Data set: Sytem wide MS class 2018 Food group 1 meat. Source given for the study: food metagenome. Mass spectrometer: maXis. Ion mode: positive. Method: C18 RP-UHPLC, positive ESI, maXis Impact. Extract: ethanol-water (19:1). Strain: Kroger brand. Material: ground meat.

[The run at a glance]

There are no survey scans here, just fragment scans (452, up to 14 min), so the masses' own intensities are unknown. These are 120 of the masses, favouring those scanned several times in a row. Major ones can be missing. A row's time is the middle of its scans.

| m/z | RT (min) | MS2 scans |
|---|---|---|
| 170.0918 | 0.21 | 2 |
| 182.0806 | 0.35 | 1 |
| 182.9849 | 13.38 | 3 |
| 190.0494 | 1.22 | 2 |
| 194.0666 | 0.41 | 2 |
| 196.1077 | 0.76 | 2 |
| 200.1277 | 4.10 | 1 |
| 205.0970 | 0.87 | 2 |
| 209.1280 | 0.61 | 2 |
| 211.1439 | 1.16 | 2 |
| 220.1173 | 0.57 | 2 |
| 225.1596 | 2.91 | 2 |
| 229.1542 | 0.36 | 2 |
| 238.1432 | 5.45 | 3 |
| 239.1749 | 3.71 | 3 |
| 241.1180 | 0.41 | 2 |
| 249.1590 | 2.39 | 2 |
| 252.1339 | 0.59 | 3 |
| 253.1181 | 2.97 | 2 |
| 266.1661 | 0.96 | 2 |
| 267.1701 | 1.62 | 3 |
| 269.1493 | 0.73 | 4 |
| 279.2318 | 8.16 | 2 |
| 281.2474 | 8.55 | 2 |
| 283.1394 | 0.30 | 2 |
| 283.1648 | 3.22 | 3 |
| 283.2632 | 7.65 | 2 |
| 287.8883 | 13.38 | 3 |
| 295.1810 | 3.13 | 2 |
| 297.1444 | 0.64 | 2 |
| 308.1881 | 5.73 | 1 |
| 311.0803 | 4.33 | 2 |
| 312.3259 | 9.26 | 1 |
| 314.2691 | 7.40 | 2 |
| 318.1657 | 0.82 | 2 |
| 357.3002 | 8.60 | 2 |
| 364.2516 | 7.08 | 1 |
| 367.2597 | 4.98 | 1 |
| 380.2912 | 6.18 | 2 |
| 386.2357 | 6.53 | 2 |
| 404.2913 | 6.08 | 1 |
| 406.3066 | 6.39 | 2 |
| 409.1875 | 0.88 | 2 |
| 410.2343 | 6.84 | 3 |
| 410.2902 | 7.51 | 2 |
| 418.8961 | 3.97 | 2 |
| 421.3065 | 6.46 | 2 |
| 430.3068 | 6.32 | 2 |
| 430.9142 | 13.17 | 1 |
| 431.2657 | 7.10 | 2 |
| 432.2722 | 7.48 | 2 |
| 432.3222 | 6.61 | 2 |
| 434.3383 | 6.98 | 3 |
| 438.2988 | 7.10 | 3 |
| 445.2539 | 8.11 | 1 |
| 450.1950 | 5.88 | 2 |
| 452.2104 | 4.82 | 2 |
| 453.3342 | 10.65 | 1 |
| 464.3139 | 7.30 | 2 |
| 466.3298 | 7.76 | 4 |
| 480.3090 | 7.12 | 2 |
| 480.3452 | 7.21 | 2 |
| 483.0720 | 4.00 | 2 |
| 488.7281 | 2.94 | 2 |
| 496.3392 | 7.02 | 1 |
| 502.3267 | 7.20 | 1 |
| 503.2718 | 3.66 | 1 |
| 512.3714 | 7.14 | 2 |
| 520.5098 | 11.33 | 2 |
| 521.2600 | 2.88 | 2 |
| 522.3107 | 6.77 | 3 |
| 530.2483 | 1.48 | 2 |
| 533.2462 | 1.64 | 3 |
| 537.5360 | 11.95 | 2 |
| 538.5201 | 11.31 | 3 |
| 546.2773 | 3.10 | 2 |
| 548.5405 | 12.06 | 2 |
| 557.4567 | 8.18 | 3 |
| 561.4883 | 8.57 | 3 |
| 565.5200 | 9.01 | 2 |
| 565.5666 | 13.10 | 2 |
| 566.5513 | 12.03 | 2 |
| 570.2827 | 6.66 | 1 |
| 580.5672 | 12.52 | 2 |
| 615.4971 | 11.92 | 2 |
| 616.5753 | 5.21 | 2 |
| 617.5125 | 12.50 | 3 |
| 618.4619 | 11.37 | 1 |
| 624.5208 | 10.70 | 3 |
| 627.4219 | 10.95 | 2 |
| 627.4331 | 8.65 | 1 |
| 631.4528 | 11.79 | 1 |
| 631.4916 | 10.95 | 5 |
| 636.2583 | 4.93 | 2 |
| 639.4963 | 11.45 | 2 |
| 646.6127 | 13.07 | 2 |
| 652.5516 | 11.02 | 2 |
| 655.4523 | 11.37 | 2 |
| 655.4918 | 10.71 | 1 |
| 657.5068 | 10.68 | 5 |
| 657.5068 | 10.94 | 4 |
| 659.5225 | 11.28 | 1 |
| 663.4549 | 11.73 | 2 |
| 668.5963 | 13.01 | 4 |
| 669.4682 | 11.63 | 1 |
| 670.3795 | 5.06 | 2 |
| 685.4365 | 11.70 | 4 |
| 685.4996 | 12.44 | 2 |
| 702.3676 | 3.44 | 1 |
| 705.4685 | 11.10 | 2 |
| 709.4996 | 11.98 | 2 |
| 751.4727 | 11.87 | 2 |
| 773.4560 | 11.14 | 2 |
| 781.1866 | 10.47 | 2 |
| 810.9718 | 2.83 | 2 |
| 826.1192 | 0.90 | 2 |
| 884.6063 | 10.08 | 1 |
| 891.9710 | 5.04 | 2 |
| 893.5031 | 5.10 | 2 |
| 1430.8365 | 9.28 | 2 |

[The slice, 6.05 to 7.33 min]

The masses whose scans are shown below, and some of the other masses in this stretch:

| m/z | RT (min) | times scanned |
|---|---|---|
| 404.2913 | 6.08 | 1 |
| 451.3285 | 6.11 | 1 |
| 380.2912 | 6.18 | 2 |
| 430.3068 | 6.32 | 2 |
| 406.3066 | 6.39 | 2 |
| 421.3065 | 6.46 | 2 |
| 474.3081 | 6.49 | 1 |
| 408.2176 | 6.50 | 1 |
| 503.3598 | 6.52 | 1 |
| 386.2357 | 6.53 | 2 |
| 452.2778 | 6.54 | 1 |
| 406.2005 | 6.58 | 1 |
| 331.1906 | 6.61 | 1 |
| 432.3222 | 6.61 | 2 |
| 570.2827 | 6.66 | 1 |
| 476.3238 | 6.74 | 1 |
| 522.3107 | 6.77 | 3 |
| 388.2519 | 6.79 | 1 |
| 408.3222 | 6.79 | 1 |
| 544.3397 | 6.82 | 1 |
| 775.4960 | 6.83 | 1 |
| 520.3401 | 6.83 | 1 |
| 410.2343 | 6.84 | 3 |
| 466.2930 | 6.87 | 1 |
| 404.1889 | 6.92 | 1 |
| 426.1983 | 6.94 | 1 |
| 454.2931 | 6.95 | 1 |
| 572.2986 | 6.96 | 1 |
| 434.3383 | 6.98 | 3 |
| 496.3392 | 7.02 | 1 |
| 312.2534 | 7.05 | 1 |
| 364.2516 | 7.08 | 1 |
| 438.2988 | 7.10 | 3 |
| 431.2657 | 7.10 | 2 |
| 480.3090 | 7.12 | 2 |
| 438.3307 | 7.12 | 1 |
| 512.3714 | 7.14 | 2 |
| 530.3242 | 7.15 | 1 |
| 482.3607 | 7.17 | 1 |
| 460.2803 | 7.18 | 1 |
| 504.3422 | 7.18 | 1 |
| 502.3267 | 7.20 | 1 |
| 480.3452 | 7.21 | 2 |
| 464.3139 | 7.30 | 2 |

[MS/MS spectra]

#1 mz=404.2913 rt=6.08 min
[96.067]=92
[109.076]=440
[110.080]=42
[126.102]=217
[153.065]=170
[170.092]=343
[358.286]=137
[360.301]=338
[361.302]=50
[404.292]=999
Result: Tentative composition C23H38N3O3+.
Peaks: 404.292 precursor; 360.301 C22H38N3O+ (loss of CO2); 170.092 C7H12N3O2+; 153.065 C7H9N2O2+; 126.102 C6H12N3+; 109.076 C6H9N2+

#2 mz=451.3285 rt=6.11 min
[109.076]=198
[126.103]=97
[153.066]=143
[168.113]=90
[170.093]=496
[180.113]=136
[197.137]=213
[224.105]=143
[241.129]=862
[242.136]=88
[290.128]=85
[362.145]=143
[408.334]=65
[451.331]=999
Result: Low-mass fragments fit 168.113 C8H14N3O+, 153.066 C7H9N2O2+, 109.076 C6H9N2+. Tentative formulas, best first: C24H43N4O4+ 0.18. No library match.

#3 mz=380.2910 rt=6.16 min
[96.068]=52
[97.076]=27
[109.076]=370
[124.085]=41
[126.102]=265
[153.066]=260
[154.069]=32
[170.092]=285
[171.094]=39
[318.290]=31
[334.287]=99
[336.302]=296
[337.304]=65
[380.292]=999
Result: C21H38N3O3+; most likely C21H37N3O3 as [M+H]+. No structure assigned. Class: Carboxylic acids and derivatives.
Structure candidates for C21H37N3O3 [M+H]+, most likely first: CCCCCCCCCCCCCC(=O)NC(Cc1cncn1C)C(=O)O (in silico) 0.22; none of these 0.78
Peaks: 380.292 precursor; 318.290 C20H36N3+ (loss of CH2O3); 170.092 C7H12N3O2+; 153.066 C7H9N2O2+; 126.102 C6H12N3+; 109.076 C6H9N2+; 97.076 C5H9N2+

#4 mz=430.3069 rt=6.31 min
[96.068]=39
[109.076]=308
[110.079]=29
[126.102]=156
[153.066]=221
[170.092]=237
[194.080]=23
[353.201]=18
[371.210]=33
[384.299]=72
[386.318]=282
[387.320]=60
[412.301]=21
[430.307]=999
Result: C25H40N3O3+; most likely C25H39N3O3 as [M+H]+. No structure assigned. Class: Carboxylic acids and derivatives.
Peaks: 430.307 precursor; 384.299 C24H38N3O+ (loss of CH2O2); 194.080 C10H12NO3+; 170.092 C7H12N3O2+; 153.066 C7H9N2O2+; 126.102 C6H12N3+; 109.076 C6H9N2+

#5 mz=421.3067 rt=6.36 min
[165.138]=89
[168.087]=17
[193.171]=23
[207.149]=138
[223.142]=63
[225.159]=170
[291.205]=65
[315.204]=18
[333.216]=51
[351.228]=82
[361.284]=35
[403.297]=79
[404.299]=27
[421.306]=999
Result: Neutral losses: C2H4O2 to 361.284. Tentative formulas, best first: C24H41N2O4+ 0.92. Top candidate: [M+H]+ of C24H40N2O4. If C24H41N2O4+: assigned product ions: 361.284 C22H37N2O2+, 333.216 C19H29N2O3+, 291.205 C17H27N2O2+, 225.159 C12H21N2O2+, 207.149 C12H19N2O+, 165.138 C10H17N2+. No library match.

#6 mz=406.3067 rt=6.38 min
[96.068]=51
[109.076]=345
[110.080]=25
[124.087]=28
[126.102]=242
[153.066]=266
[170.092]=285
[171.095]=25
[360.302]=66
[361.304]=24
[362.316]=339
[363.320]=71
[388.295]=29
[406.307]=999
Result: C23H40N3O3+; most likely C23H39N3O3 as [M+H]+. No structure assigned. Class: Carboxylic acids and derivatives.
Peaks: 406.307 precursor; 388.295 C23H38N3O2+ (loss of H2O); 362.316 C22H40N3O+ (loss of CO2); 170.092 C7H12N3O2+; 153.066 C7H9N2O2+; 126.102 C6H12N3+; 124.087 C6H10N3+; 109.076 C6H9N2+

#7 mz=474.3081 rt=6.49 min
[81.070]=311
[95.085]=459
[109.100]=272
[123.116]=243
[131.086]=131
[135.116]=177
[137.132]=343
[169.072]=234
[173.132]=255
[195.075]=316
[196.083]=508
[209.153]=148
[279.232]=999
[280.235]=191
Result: Low-mass fragments fit 173.132 C13H17+, 169.072 C6H9N4O2+, 137.132 C10H17+, 135.116 C10H15+, 131.086 C10H11+, 123.116 C9H15+, 95.085 C7H11+, 81.070 C6H9+. Tentative formulas, best first: C25H40N5O4+ 0.10. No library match.

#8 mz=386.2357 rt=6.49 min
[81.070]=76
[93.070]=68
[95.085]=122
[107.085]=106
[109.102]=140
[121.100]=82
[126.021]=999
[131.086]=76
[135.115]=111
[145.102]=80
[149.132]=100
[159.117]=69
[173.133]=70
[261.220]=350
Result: A weak lead: FA 18:3 amide of taurine, C20H35NO4S, [M+H]+.
Peaks: 261.220 C18H29O+; 159.117 C12H15+; 149.132 C11H17+; 131.086 C10H11+; 126.021 C2H8NO3S+; 121.100 C9H13+; 109.102 C8H13+; 107.085 C8H11+; 95.085 C7H11+; 93.070 C7H9+; 81.070 C6H9+

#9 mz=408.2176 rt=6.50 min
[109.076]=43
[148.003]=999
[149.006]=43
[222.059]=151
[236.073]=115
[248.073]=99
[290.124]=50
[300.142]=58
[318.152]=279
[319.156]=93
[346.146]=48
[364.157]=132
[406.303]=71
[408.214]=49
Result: Comes out with scan 8, and together they fit one molecule, C20H35NO4S, as [M+H]+ there and [M+Na]+ here. A weak lead: FA 18:3 amide of taurine, C20H35NO4S, [M+Na]+. Another ion of the same compound would help confirm this.

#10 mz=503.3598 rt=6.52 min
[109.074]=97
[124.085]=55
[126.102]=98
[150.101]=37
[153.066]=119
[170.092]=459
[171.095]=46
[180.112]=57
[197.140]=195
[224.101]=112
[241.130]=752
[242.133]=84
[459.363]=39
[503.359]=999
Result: C28H47N4O4+; most likely C28H46N4O4 as [M+H]+. No structure assigned.
Structure candidates for C28H46N4O4 [M+H]+, most likely first: CCCCCC=CCC=CCCCCCCCC(=O)NCCC(=O)NC(Cc1cncn1C)C(=O)O (in silico) 0.22; none of these 0.78
Peaks: 503.359 precursor; 241.130 C10H17N4O3+; 197.140 C9H17N4O+; 180.112 C9H14N3O+; 170.092 C7H12N3O2+; 153.066 C7H9N2O2+; 126.102 C6H12N3+

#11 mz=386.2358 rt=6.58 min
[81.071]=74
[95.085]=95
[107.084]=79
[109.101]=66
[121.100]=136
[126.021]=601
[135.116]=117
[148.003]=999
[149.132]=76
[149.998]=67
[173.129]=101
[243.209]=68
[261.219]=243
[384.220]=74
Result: Tentative formulas, best first: C20H36NO4S+ 0.53. Top candidate: [M+H]+ of C20H35NO4S. If C20H36NO4S+: assigned ions: 149.132 C11H17+, 135.116 C10H15+, 126.021 C2H8NO3S+, 121.100 C9H13+, 109.101 C8H13+, 107.084 C8H11+, 95.085 C7H11+. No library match.

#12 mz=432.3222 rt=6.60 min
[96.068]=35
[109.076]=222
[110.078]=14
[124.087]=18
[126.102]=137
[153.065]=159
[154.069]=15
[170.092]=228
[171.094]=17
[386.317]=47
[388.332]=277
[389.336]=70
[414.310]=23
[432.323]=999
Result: C25H42N3O3+; most likely C25H41N3O3 as [M+H]+. No structure assigned. Class: Carboxylic acids and derivatives.
Peaks: 432.323 precursor; 414.310 C25H40N3O2+ (loss of H2O); 388.332 C24H42N3O+ (loss of CO2); 386.317 C24H40N3O+ (loss of CH2O2); 170.092 C7H12N3O2+; 153.065 C7H9N2O2+; 126.102 C6H12N3+; 124.087 C6H10N3+; 109.076 C6H9N2+

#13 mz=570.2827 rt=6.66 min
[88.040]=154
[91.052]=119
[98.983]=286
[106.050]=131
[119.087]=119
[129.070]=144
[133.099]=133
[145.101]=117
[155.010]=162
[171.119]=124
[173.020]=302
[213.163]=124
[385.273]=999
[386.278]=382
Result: Probably LPS 22:6, C28H44NO9P, as [M+H]+.
Peaks: 385.273 C25H37O3+; 213.163 C16H21+; 173.020 C3H10O6P+; 155.010 C3H8O5P+; 145.101 C11H13+; 129.070 C10H9+; 106.050 C3H8NO3+; 98.983 H4O4P+; 88.040 C3H6NO2+

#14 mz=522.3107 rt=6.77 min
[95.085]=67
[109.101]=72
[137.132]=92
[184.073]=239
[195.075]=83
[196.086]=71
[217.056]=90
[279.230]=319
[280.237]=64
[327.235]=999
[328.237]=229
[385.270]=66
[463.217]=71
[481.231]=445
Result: Low-mass fragments fit 137.132 C10H17+, 109.101 C8H13+, 95.085 C7H11+. No confident formula. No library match.

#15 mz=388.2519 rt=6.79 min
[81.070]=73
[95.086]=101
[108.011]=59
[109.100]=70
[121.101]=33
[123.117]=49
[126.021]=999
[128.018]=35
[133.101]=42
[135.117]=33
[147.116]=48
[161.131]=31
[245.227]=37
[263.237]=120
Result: FA 18:2 amide of taurine, C20H37NO4S, [M+H]+ (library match).
Peaks: 263.237 C18H31O+; 245.227 C18H29+; 161.131 C12H17+; 147.116 C11H15+; 135.117 C10H15+; 133.101 C10H13+; 126.021 C2H8NO3S+; 123.117 C9H15+; 121.101 C9H13+; 109.100 C8H13+; 108.011 C2H6NO2S+; 95.086 C7H11+; 81.070 C6H9+

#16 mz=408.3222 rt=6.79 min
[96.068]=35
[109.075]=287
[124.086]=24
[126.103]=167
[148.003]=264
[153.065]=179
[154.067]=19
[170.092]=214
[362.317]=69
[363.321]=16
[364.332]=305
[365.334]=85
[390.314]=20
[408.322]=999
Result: C23H42N3O3+; most likely C23H41N3O3 as [M+H]+. No structure assigned. Class: Carboxylic acids and derivatives.
Structure candidates for C23H41N3O3 [M+H]+, most likely first: CCCCCCCCCCCCCCCC(=O)NC(Cc1cncn1C)C(=O)O (in silico) 0.22; none of these 0.78
Peaks: 408.322 precursor; 364.332 C22H42N3O+ (loss of CO2); 362.317 C22H40N3O+ (loss of CH2O2); 170.092 C7H12N3O2+; 153.065 C7H9N2O2+; 126.103 C6H12N3+; 124.086 C6H10N3+; 109.075 C6H9N2+

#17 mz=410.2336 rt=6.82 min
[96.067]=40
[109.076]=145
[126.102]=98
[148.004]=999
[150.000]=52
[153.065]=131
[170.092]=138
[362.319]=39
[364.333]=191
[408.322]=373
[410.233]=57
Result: Appears at about the same time as scan 15, and the two masses fit one molecule, C20H37NO4S, as [M+H]+ there and [M+Na]+ here. A weak lead: FA 18:2 amide of taurine, C20H37NO4S, [M+Na]+.
Peaks: 410.233 precursor; 150.000 C7H4NOS+; 148.004 C2H7NNaO3S+

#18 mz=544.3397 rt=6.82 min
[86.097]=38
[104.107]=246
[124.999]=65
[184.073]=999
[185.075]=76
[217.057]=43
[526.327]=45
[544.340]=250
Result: Level 3: LPC 20:4 | C28H50NO7P | [M+H]+.
Peaks: 544.340 precursor; 526.327 C28H49NO6P+ (loss of H2O); 184.073 C5H15NO4P+; 124.999 C2H6O4P+; 104.107 C5H14NO+

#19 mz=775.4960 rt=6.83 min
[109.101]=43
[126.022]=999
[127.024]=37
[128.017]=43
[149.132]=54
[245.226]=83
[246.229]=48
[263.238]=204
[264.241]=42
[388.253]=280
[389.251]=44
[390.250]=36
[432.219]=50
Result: Elutes with scan 15, and together they fit one molecule, C20H37NO4S, as [M+H]+ there and [2M+H]+ here. Probably FA 18:2 amide of taurine, C20H37NO4S, as [2M+H]+. Another ion of the same compound would help confirm this.
Peaks: 388.253 C23H36N2OS+•; 245.226 C18H29+; 149.132 C11H17+; 126.022 C2H8NO3S+; 109.101 C8H13+

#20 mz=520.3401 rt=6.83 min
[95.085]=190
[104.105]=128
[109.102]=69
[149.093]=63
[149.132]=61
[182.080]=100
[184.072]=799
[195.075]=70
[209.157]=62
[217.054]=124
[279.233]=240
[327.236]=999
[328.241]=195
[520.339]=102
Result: The ion is C26H51NO7P+. A better scan would help confirm this.

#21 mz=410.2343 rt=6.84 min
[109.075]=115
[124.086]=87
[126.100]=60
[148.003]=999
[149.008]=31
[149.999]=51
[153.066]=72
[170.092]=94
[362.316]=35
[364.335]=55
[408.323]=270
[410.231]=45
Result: Comes out with scan 15, and together they fit one molecule, C20H37NO4S, as [M+H]+ there and [M+Na]+ here. A weak lead: FA 18:2 amide of taurine, C20H37NO4S, [M+Na]+.
Peaks: 410.231 precursor; 149.999 C5H5NNaOS+

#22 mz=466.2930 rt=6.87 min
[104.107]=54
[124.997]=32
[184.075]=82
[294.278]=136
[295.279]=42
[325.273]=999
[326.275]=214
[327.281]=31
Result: The ion is C22H45NO7P+. Class: Glycerophospholipids.
Peaks: 325.273 C20H37O3+; 294.278 C19H36NO+; 184.075 C12H10NO+; 104.107 C5H14NO+

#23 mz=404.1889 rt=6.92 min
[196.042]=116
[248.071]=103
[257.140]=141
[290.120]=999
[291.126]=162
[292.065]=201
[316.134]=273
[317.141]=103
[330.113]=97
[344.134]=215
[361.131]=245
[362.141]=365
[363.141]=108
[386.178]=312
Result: Neutral losses: H2O to 386.178, C3H6 to 362.141. No confident formula. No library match.

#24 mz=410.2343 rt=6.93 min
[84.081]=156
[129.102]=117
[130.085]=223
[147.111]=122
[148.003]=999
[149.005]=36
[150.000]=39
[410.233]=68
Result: Appears at about the same time as scan 15, and the two masses fit one molecule, C20H37NO4S, as [M+H]+ there and [M+Na]+ here. The ion is then C20H37NNaO4S+.
Peaks: 410.233 precursor; 130.085 C6H12NO2+; 84.081 C5H10N+

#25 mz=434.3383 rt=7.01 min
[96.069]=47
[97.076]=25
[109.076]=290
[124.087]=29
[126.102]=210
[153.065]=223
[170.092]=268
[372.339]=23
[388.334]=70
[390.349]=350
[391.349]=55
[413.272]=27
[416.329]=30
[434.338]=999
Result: C25H44N3O3+; most likely C25H43N3O3 as [M+H]+. No structure assigned. Class: Carboxylic acids and derivatives.
Peaks: 434.338 precursor; 170.092 C7H12N3O2+; 153.065 C7H9N2O2+; 126.102 C6H12N3+; 124.087 C6H10N3+; 109.076 C6H9N2+; 97.076 C5H9N2+

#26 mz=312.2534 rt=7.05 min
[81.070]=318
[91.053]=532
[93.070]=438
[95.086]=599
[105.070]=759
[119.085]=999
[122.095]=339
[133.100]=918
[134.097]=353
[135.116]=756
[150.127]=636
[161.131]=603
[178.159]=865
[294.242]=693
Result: The ion is C18H34NO3+.
Peaks: 294.242 C18H32NO2+ (loss of H2O); 178.159 C12H20N+; 161.131 C12H17+; 150.127 C10H16N+; 135.116 C10H15+; 133.100 C10H13+; 122.095 C8H12N+; 119.085 C9H11+; 105.070 C8H9+; 95.086 C7H11+; 93.070 C7H9+; 91.053 C7H7+; 81.070 C6H9+

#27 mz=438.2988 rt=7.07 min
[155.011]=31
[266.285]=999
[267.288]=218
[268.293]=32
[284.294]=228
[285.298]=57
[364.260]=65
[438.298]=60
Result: The ion is C21H45NO6P+.

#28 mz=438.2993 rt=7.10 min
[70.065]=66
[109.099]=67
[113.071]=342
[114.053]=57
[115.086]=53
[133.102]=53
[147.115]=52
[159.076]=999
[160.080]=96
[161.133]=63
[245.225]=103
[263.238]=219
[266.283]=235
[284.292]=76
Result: Tentative composition C21H45NO6P+. Much of the strong signal is not assigned to this ion.

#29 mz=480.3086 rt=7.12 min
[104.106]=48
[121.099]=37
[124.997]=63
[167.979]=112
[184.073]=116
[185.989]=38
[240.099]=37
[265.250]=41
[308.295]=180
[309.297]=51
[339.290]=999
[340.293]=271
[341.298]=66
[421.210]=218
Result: The ion is C23H47NO7P+.

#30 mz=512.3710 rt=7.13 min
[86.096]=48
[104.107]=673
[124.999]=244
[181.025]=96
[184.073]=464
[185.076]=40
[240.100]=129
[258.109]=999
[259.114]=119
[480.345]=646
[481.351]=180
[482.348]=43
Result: C25H55NO7P+; most likely C25H54NO7P as [M+H]+. No structure assigned. Class: Glycerophospholipids.
Structure candidates for C25H54NO7P [M+H]+, most likely first: 1-O-(2-methoxyhexadecyl)-glycerol-3-phosphocholine, CCCCCCCCCCCCCCC(COCC(O)COP(=O)([O-])OCC[N+](C)(C)C)OC 0.23; CCCCCCCCCCCCCCCC(OC)OCC(O)COP(=O)([O-])OCC[N+](C)(C)C (in silico) 0.13; none of these 0.64
Peaks: 480.345 C24H51NO6P+ (loss of CH4O); 258.109 C8H21NO6P+; 240.100 C8H19NO5P+; 184.073 C5H15NO4P+; 181.025 C5H10O5P+; 124.999 C2H6O4P+; 104.107 C5H14NO+; 86.096 C5H12N+

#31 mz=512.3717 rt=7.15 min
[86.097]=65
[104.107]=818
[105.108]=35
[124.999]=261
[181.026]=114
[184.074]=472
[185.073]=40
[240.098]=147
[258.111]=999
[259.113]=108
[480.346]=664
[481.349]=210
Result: C25H55NO7P+; most likely C25H54NO7P as [M+H]+. No structure assigned. Class: Glycerophospholipids.
Structure candidates for C25H54NO7P [M+H]+, most likely first: 1-O-(2-methoxyhexadecyl)-glycerol-3-phosphocholine, CCCCCCCCCCCCCCC(COCC(O)COP(=O)([O-])OCC[N+](C)(C)C)OC 0.23; CCCCCCCCCCCCCCCC(OC)OCC(O)COP(=O)([O-])OCC[N+](C)(C)C (in silico) 0.13; none of these 0.64
Peaks: 480.346 C24H51NO6P+ (loss of CH4O); 240.098 C8H19NO5P+; 184.074 C5H15NO4P+; 181.026 C5H10O5P+; 124.999 C2H6O4P+; 104.107 C5H14NO+; 86.097 C5H12N+

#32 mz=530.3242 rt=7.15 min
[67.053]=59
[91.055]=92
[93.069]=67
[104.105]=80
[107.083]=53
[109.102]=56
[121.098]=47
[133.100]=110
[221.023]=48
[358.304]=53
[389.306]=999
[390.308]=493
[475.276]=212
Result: Fragments are those of a lysophosphatidylethanolamine. Mass fits LPE 22:4, C27H48NO7P, as [M+H]+.
Peaks: 133.100 C10H13+; 93.069 C7H9+; 91.055 C7H7+

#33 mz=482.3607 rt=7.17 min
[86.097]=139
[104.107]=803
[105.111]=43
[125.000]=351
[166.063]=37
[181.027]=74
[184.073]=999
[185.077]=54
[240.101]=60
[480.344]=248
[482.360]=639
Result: Lipid LPC O-16:0 (C24H52NO6P, [M+H]+), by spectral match. Branching and the place of the chain on the backbone are not determined. Class: ether lysophosphatidylcholine.
Peaks: 482.360 precursor; 184.073 C5H15NO4P+; 166.063 C5H13NO3P+; 125.000 C2H6O4P+; 104.107 C5H14NO+; 86.097 C5H12N+

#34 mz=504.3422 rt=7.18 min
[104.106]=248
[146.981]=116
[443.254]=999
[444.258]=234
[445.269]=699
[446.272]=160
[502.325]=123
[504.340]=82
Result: Elutes with scan 33, and the two masses fit one molecule, C24H52NO6P, as [M+H]+ there and [M+Na]+ here. The ion is then C24H52NNaO6P+.

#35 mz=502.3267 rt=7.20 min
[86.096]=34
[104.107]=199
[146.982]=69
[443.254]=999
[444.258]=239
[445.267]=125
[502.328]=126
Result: C24H50NO6P, [M+Na]+: LPC O-16:1 or an isomer (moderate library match). (ether lysophosphatidylcholine).
Peaks: 502.328 precursor; 445.267 C21H43NaO6P+ (loss of C3H7N); 443.254 C21H41NaO6P+ (loss of C3H9N); 104.107 C5H14NO+; 86.096 C5H12N+

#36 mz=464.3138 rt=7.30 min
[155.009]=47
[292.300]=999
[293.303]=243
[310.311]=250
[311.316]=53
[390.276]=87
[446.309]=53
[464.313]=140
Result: C23H47NO6P+; most likely C23H46NO6P as [M+H]+. No structure assigned.
Structure candidates for C23H46NO6P [M+H]+, most likely first: CCCCCC=CCC=CCCCCCCCCNCCOP(=O)(O)OCC(O)CO (in silico) 0.14; none of these 0.86
Peaks: 464.313 precursor; 390.276 C20H41NO4P+ (loss of C3H6O2); 310.311 C20H40NO+; 292.300 C20H38N+

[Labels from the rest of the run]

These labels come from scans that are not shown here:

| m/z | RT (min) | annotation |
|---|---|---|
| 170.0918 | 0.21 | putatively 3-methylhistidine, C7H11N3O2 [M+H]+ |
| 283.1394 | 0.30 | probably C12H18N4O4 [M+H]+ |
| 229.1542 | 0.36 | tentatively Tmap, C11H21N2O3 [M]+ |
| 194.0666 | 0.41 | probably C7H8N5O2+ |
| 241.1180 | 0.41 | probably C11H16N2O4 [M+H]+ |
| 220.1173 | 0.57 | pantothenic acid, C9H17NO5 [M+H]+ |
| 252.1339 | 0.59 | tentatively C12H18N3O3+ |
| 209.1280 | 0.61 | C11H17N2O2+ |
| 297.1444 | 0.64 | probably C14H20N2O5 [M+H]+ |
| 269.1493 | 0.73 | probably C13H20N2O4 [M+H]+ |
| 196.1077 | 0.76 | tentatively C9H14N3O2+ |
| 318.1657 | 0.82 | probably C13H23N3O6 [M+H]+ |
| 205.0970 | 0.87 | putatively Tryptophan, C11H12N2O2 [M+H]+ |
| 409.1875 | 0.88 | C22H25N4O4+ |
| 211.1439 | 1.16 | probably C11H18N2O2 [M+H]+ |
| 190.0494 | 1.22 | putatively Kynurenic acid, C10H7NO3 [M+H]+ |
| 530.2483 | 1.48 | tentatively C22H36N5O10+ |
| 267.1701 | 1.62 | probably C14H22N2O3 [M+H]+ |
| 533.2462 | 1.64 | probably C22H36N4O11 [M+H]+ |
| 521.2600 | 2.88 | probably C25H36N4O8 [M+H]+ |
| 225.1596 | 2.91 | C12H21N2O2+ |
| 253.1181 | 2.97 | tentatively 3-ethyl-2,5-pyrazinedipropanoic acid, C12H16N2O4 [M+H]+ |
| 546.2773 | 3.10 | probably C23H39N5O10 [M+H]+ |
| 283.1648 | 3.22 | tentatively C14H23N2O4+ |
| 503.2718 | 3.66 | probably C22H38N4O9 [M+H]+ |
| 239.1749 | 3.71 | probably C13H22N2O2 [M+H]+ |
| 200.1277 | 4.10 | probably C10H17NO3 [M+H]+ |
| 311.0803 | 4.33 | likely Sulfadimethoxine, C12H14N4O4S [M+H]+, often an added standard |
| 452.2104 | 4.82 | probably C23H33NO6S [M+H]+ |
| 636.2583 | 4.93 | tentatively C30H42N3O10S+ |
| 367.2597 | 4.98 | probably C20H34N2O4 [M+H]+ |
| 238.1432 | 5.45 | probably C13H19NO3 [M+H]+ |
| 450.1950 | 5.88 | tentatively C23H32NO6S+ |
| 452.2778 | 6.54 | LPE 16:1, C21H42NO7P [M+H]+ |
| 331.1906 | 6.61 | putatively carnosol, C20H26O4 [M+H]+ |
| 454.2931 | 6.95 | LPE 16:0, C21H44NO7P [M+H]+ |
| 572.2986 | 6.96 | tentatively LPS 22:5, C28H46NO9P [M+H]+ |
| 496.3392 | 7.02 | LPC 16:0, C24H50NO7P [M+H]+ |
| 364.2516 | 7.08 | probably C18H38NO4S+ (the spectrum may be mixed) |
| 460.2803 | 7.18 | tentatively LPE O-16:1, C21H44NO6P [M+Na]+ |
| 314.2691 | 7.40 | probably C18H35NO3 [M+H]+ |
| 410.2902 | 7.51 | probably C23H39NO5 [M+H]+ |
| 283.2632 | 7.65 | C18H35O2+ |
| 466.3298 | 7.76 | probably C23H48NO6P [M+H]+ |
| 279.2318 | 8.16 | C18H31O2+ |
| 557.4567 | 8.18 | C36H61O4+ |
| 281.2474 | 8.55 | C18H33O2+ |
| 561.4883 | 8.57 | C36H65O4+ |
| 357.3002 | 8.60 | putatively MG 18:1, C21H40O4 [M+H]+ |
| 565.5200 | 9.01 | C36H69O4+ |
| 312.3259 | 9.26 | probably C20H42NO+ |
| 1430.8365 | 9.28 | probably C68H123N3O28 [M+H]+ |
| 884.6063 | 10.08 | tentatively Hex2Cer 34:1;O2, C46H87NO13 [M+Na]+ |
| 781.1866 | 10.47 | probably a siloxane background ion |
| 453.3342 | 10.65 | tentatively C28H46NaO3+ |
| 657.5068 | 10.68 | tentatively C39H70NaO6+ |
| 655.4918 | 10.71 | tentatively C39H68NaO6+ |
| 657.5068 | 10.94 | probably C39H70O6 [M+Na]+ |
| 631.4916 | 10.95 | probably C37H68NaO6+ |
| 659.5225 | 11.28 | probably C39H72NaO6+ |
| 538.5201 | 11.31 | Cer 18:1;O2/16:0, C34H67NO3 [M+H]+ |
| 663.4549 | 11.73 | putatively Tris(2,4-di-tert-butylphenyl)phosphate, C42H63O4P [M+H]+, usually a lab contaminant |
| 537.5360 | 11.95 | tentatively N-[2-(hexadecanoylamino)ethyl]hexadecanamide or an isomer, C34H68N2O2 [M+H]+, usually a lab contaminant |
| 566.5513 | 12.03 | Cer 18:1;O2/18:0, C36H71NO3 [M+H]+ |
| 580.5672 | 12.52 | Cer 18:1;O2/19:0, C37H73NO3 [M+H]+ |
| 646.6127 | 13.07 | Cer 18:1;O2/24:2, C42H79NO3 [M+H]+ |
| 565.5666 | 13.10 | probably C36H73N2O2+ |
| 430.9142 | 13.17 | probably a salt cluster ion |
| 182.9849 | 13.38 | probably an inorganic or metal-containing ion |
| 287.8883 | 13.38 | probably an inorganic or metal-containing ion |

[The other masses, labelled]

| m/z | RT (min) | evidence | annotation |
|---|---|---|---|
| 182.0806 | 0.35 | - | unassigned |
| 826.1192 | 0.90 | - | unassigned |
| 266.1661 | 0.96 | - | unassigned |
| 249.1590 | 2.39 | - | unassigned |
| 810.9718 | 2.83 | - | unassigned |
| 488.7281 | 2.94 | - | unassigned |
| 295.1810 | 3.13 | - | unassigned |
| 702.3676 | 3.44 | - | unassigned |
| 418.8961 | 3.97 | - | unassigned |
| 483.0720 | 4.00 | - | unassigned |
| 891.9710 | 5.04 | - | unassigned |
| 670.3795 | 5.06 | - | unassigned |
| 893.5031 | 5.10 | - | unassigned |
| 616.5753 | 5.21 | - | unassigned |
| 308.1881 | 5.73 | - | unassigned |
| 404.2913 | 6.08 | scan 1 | tentatively C23H38N3O3+ |
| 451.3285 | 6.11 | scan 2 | unassigned |
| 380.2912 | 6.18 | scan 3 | probably C21H37N3O3 [M+H]+ |
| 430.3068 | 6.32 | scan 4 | probably C25H39N3O3 [M+H]+ |
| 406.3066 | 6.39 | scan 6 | probably C23H39N3O3 [M+H]+ |
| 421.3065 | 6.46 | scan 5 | unassigned |
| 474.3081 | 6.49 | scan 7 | unassigned |
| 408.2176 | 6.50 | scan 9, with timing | probably [M+Na]+ of the molecule that gives 386.2357 (tentatively FA 18:3 amide of taurine) |
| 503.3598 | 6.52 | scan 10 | probably C28H46N4O4 [M+H]+ |
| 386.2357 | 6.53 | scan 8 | tentatively FA 18:3 amide of taurine, C20H35NO4S [M+H]+ |
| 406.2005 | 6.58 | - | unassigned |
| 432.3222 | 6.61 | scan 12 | probably C25H41N3O3 [M+H]+ |
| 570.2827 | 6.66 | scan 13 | likely LPS 22:6, C28H44NO9P [M+H]+ |
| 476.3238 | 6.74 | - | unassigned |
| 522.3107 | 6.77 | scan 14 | unassigned |
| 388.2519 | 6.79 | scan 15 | putatively FA 18:2 amide of taurine, C20H37NO4S [M+H]+ |
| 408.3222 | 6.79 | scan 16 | probably C23H41N3O3 [M+H]+ |
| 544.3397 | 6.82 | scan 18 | LPC 20:4, C28H50NO7P [M+H]+ |
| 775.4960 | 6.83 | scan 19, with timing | probably [2M+H]+ of the molecule that gives 388.2519 (putatively FA 18:2 amide of taurine) |
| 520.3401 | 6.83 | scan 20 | probably C26H51NO7P+ |
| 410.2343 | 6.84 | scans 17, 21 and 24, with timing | probably [M+Na]+ of the molecule that gives 388.2519 (putatively FA 18:2 amide of taurine) |
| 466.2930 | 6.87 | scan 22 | C22H45NO7P+ |
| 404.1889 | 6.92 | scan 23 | unassigned |
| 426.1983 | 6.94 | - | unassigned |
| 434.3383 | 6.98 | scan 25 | probably C25H43N3O3 [M+H]+ |
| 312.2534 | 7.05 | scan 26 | C18H34NO3+ |
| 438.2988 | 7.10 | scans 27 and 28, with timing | probably [M+H]+ of the molecule that gives 460.2803 (tentatively LPE O-16:1) |
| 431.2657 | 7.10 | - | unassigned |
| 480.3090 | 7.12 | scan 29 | probably C23H47NO7P+ |
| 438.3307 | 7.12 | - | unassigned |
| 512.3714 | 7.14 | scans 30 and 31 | probably C25H54NO7P [M+H]+ |
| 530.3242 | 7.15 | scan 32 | LPE 22:4, C27H48NO7P [M+H]+ |
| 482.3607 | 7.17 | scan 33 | putatively LPC O-16:0, C24H52NO6P [M+H]+ |
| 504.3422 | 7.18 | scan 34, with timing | probably [M+Na]+ of the molecule that gives 482.3607 (putatively LPC O-16:0) |
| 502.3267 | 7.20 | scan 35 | tentatively LPC O-16:1 or an isomer, C24H50NO6P [M+Na]+ |
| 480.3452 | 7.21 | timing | probably [M+H]+ of the molecule that gives 502.3267 (tentatively LPC O-16:1 or an isomer) |
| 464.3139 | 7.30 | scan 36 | probably C23H46NO6P [M+H]+ |
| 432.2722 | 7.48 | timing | probably [M+Na]+ of the molecule that gives 410.2902 (C23H39NO5) |
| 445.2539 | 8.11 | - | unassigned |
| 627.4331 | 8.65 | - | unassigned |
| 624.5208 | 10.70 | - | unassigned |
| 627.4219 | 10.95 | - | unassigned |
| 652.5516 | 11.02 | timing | probably [M+NH4]+ of the molecule that gives 657.5068 (C39H70O6) |
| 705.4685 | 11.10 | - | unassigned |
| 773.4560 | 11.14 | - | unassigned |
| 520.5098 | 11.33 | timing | probably [M+H-H2O]+ of the molecule that gives 538.5201 (Cer 18:1;O2/16:0) |
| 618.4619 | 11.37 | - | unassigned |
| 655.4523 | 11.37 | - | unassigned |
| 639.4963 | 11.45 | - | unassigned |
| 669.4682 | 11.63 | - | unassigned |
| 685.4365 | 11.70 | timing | probably [M+Na]+ of the molecule that gives 663.4549 (putatively Tris(2,4-di-tert-butylphenyl)phosphate), usually a lab contaminant |
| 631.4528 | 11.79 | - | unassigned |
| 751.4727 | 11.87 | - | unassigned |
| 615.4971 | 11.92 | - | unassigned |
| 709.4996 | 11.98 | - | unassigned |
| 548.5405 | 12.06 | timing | probably [M+H-H2O]+ of the molecule that gives 566.5513 (Cer 18:1;O2/18:0) |
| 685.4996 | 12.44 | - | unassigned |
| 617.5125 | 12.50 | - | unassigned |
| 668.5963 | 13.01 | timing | probably [M+Na]+ of the molecule that gives 646.6127 (Cer 18:1;O2/24:2) |

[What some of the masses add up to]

- At 6.53 min, 2 masses probably come from one molecule, tentatively FA 18:3 amide of taurine (C20H35NO4S): 386.2357 [M+H]+ and 408.2176 [M+Na]+.
- At 6.79 min, 3 masses probably come from one molecule, putatively FA 18:2 amide of taurine (C20H37NO4S): 388.2519 [M+H]+, 410.2343 [M+Na]+ and 775.4960 [2M+H]+.
- At 7.17 min, 2 masses probably come from one molecule, putatively LPC O-16:0 (C24H52NO6P): 482.3607 [M+H]+ and 504.3422 [M+Na]+.
- At 7.18 min, 2 masses probably come from one molecule, tentatively LPE O-16:1 (C21H44NO6P): 460.2803 [M+Na]+ and 438.2988 [M+H]+.
- At 7.20 min, 2 masses probably come from one molecule, tentatively LPC O-16:1 or an isomer (C24H50NO6P): 502.3267 [M+Na]+ and 480.3452 [M+H]+.
- At 7.51 min, 2 masses probably come from one molecule, C23H39NO5: 410.2902 [M+H]+ and 432.2722 [M+Na]+.
- At 10.94 min, 2 masses probably come from one molecule, C39H70O6: 657.5068 [M+Na]+ and 652.5516 [M+NH4]+.
- At 11.31 min, 2 masses probably come from one molecule, Cer 18:1;O2/16:0 (C34H67NO3): 538.5201 [M+H]+ and 520.5098 [M+H-H2O]+.
- At 11.73 min, 2 masses probably come from one molecule, putatively Tris(2,4-di-tert-butylphenyl)phosphate (C42H63O4P), usually a lab contaminant: 663.4549 [M+H]+ and 685.4365 [M+Na]+.
- At 12.03 min, 2 masses probably come from one molecule, Cer 18:1;O2/18:0 (C36H71NO3): 566.5513 [M+H]+ and 548.5405 [M+H-H2O]+.
- At 13.07 min, 2 masses probably come from one molecule, Cer 18:1;O2/24:2 (C42H79NO3): 646.6127 [M+H]+ and 668.5963 [M+Na]+.